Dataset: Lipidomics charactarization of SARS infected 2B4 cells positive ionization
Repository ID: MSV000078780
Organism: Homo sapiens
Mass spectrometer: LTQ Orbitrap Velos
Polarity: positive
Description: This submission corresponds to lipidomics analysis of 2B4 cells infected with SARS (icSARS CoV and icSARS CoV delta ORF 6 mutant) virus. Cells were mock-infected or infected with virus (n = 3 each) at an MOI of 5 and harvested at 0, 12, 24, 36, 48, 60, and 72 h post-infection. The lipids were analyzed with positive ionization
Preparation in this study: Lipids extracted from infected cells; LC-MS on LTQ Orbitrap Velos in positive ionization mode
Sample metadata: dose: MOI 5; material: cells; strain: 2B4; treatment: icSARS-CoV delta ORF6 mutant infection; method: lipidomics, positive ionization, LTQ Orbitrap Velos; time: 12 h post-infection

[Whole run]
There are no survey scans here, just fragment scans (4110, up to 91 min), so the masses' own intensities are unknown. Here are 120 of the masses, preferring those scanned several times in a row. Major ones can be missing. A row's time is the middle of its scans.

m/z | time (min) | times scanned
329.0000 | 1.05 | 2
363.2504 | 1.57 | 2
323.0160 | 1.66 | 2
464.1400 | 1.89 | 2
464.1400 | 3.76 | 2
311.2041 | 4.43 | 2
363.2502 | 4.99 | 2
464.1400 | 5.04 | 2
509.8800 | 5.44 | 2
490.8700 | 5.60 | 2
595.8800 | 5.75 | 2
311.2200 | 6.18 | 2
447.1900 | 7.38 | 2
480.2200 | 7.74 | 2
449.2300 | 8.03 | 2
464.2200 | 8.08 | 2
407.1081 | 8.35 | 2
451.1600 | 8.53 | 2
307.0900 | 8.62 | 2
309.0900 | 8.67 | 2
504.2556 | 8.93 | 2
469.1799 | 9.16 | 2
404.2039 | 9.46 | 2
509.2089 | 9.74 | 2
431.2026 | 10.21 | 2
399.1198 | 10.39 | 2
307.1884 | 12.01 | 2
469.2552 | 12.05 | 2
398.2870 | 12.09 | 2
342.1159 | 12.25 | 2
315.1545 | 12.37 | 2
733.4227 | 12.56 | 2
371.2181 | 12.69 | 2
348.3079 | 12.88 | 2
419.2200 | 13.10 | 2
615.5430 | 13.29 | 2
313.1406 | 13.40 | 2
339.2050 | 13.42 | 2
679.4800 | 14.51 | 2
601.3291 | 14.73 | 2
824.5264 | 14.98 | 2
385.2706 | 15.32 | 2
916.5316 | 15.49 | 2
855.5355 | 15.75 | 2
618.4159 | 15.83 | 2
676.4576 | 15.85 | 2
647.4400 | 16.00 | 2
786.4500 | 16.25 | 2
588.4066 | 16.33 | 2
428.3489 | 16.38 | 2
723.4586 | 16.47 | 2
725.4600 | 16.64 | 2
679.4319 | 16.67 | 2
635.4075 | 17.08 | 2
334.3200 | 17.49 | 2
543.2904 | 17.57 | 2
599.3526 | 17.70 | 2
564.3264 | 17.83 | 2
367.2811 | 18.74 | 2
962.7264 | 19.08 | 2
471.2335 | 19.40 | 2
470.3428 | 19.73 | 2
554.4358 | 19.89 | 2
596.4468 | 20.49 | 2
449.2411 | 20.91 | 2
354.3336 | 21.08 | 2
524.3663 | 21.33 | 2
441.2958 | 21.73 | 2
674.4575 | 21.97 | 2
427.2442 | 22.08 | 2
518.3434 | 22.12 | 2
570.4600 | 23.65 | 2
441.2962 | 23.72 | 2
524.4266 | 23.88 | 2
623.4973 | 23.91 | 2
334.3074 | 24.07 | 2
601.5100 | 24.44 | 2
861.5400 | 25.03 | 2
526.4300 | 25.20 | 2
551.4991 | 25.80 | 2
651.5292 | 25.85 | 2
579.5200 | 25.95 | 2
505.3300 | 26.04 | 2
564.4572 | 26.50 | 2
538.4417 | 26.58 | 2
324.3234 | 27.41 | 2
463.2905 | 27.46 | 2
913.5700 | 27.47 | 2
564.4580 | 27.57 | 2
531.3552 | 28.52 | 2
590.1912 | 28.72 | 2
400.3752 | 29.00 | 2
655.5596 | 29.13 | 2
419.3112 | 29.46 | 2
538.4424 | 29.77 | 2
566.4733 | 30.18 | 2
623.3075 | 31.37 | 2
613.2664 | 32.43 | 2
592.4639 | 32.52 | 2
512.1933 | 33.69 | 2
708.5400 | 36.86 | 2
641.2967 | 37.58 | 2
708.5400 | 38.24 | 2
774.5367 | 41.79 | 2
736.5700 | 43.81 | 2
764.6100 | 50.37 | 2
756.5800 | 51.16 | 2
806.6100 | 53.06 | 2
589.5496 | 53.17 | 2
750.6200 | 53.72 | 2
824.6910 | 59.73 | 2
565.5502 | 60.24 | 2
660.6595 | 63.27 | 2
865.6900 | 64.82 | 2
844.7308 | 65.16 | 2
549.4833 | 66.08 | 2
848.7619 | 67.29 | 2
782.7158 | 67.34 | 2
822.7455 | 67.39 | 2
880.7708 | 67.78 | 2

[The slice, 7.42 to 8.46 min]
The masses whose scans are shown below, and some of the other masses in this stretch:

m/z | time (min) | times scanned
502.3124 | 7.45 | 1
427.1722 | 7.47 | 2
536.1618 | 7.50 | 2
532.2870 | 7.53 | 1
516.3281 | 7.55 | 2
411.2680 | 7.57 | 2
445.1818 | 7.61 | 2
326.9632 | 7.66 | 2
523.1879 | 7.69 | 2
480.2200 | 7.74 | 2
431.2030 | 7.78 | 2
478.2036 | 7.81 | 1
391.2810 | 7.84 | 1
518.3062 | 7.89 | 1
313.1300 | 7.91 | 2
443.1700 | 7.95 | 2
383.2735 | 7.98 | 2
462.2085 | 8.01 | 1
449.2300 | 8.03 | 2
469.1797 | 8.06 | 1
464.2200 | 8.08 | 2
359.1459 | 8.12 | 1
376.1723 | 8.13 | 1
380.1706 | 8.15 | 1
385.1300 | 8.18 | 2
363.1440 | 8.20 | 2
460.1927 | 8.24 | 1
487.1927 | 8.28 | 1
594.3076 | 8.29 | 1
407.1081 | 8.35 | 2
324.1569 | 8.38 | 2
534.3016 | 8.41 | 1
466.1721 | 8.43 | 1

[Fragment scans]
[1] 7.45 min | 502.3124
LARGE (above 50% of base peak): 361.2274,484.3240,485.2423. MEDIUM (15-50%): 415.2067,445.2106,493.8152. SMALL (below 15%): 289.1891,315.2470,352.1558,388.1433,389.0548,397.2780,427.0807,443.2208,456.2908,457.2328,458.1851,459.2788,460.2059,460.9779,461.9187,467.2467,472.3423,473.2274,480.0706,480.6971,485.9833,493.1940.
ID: Tentative composition C29H44NO6+. This scan alone may not settle the call. Much of the strong signal is not assigned to this ion.

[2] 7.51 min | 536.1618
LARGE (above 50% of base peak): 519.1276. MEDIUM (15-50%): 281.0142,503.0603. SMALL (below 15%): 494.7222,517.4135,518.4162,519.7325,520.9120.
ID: Likely siloxane background ion. This scan alone may not settle the call.

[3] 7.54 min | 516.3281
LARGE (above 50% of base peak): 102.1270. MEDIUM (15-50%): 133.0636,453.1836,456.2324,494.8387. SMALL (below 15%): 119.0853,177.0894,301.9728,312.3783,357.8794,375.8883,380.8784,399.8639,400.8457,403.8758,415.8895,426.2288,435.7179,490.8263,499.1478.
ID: Low-mass fragments fit 119.0853 C9H11+, 102.1270 C6H16N+.

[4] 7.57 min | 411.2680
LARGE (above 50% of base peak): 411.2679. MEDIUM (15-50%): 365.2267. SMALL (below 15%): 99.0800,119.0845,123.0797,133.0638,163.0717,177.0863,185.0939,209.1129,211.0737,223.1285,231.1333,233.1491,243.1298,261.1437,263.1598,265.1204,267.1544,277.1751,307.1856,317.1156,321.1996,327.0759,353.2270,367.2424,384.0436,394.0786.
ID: Precursor loses C2H6O to 365.2267. Low-mass fragments fit 99.0800 C6H11O+.

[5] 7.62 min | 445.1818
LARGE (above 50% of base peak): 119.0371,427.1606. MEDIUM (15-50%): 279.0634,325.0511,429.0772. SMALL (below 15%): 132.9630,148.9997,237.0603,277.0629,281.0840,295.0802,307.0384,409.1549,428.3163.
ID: Ion formula C24H29O8+; adduct and structure open. This scan alone may not settle the call. Much of the strong signal is not assigned to this ion.

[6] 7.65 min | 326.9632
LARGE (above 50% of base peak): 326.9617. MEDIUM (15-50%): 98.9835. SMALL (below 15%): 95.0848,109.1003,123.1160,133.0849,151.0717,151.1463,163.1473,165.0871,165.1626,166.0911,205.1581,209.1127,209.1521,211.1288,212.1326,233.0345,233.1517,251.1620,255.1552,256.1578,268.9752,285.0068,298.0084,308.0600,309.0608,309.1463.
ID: Low-mass fragments fit 123.1160 C9H15+, 109.1003 C8H13+, 95.0848 C7H11+.

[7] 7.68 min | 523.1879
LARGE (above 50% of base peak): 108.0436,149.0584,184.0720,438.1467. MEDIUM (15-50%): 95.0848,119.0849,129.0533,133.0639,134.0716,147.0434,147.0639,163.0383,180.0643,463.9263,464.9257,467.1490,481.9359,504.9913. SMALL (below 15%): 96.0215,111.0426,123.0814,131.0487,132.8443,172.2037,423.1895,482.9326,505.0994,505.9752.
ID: Formula candidates: C24H31N2O11+ 0.14. Low-mass fragments fit 119.0849 C9H11+, 108.0436 C6H6NO+, 95.0848 C7H11+.

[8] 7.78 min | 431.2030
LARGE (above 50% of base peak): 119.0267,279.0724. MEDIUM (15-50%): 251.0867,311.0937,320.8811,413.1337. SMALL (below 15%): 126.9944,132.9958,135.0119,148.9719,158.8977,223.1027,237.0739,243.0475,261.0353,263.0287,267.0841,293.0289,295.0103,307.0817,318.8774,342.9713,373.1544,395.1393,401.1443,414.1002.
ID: Ion formula C24H31O7+; adduct and structure open. This scan alone may not settle the call. Much of the strong signal is not assigned to this ion.

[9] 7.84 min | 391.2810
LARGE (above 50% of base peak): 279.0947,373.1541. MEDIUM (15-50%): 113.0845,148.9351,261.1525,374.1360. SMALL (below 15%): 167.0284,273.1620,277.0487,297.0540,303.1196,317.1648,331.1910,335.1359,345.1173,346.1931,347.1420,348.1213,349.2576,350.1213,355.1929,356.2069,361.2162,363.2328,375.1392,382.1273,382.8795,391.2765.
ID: Tentative composition C24H39O4+. Much of the strong signal is not assigned to this ion.

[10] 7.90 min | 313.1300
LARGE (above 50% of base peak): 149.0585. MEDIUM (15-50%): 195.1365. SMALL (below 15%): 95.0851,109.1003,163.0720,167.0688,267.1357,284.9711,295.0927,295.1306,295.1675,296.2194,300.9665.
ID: Formula candidates: C13H21N4O3S+ 0.14. Low-mass fragments fit 95.0851 C7H11+.

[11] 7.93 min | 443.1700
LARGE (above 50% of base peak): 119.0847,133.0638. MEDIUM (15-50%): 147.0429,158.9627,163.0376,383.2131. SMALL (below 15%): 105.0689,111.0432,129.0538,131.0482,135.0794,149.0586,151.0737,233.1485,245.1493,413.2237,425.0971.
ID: Low-mass fragments fit 135.0794 C9H11O+, 119.0847 C9H11+, 111.0432 C6H7O2+.

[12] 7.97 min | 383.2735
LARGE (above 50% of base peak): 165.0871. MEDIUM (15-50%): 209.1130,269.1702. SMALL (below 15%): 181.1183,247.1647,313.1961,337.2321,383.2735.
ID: Unassigned.

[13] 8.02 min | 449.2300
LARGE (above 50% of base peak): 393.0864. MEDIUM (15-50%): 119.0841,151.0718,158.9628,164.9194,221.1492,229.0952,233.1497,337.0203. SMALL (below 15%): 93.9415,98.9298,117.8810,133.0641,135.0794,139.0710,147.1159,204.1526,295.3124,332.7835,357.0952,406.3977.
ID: Low-mass fragments fit 147.1159 C11H15+, 135.0794 C9H11O+, 119.0841 C9H11+.

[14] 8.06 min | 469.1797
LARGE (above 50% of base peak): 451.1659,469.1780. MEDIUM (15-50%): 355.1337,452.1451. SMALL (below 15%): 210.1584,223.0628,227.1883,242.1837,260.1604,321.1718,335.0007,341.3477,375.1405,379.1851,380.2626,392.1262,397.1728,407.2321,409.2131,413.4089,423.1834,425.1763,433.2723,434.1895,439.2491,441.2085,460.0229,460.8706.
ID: Tentative composition C24H30NaO8+.

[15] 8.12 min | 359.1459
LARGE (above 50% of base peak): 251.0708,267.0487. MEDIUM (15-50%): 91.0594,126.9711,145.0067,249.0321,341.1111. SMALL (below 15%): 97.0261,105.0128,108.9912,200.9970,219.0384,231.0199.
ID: Tentative composition C20H23O6+. This scan alone may not settle the call. Much of the strong signal is not assigned to this ion.

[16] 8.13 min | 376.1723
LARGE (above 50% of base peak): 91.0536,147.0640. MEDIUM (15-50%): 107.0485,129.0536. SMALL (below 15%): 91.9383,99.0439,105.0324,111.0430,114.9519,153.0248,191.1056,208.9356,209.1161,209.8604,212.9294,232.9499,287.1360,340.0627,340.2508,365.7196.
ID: C20H26NO6+; most likely C20H22O6 as [M+NH4]+. No structure assigned.
Chance of each structure for C20H22O6 [M+NH4]+:
- OCC(O)C1OC(c2ccccc2)OC2COC(c3ccccc3)OC21, p=0.13
- OC1COC(c2ccccc2)OC1C(O)C1COC(c2ccccc2)O1, p=0.08
- OCC1OC(c2ccccc2)OC2C(CO)OC(c3ccccc3)OC12, p=0.08
- OC(C1COC(c2ccccc2)O1)C(O)C1COC(c2ccccc2)O1, p=0.07
- OC1COC(c2ccccc2)OC(C2COC(c3ccccc3)O2)C1O, p=0.05
- other, p=0.59
Assigned peaks:
- 91.0536 C7H7+
- 99.0439 C5H7O2+
- 105.0324 C7H5O+
- 107.0485 C7H7O+
- 111.0430 C6H7O2+
- 129.0536 C6H9O3+
- 147.0640 C6H11O4+
- 191.1056 C12H15O2+
- 209.1161 C12H17O3+

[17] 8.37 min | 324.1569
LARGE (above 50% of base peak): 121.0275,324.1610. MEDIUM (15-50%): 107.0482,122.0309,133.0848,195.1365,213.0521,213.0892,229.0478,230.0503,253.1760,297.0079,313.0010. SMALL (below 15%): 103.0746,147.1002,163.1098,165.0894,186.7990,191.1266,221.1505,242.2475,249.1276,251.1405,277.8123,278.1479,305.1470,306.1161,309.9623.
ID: Tentative composition C20H22NO3+. This scan alone may not settle the call.
Assigned peaks:
- 103.0746 C5H11O2+
- 107.0482 C7H7O+
- 121.0275 C7H5O2+
- 147.1002 C7H15O3+
- 163.1098 C11H15O+
- 165.0894 C10H13O2+
- 213.0521 C13H9O3+
- 213.0892 C14H13O2+
- 251.1405 C18H19O+

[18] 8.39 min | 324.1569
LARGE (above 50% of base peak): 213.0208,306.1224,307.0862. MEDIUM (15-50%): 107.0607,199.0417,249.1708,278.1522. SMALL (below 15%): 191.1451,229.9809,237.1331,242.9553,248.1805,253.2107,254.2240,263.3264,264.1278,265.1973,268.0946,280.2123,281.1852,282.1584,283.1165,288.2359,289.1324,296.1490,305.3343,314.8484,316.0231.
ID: Tentative composition C20H22NO3+. Much of the strong signal is not assigned to this ion.

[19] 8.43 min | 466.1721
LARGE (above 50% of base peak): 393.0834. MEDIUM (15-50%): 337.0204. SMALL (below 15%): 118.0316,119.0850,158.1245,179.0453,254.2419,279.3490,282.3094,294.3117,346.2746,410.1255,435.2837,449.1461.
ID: Formula candidates: C28H24N3O4+ 0.74. The first would be C28H23N3O4 as [M+H]+. Under C28H24N3O4+: assigned product ions: 449.1461 C28H21N2O4+, 393.0834 C24H13N2O4+, 119.0850 C9H11+.

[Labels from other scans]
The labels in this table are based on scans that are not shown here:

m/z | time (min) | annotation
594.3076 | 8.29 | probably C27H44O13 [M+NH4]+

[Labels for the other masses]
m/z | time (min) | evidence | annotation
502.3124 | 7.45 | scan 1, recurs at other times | tentatively C29H44NO6+ (the spectrum may be mixed) (perhaps background, or a peak's tail)
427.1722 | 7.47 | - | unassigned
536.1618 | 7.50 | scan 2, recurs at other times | probably a siloxane background ion (perhaps background, or a peak's tail)
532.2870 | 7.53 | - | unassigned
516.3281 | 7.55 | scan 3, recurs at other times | unassigned (perhaps background, or a peak's tail)
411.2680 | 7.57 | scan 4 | unassigned
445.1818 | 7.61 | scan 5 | probably C24H29O8+ (the spectrum may be mixed)
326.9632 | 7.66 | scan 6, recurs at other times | unassigned (perhaps background, or a peak's tail)
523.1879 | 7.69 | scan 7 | unassigned
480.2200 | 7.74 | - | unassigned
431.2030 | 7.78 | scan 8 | probably C24H31O7+ (the spectrum may be mixed)
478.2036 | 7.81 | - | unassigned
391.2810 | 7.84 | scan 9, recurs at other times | tentatively C24H39O4+ (the spectrum may be mixed) (perhaps background, or a peak's tail)
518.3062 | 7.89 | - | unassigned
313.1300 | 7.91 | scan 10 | unassigned
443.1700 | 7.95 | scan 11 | unassigned
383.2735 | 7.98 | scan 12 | unassigned
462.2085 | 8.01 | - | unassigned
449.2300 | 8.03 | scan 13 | unassigned
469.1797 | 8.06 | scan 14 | tentatively C24H30NaO8+
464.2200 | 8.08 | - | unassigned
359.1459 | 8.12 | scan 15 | tentatively C20H23O6+ (the spectrum may be mixed)
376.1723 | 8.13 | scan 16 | probably C20H22O6 [M+NH4]+
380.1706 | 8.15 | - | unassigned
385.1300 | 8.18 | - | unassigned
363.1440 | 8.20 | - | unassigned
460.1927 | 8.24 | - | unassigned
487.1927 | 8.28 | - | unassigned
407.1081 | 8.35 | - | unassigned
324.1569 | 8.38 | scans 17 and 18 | tentatively C20H22NO3+
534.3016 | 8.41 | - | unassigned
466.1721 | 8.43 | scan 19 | unassigned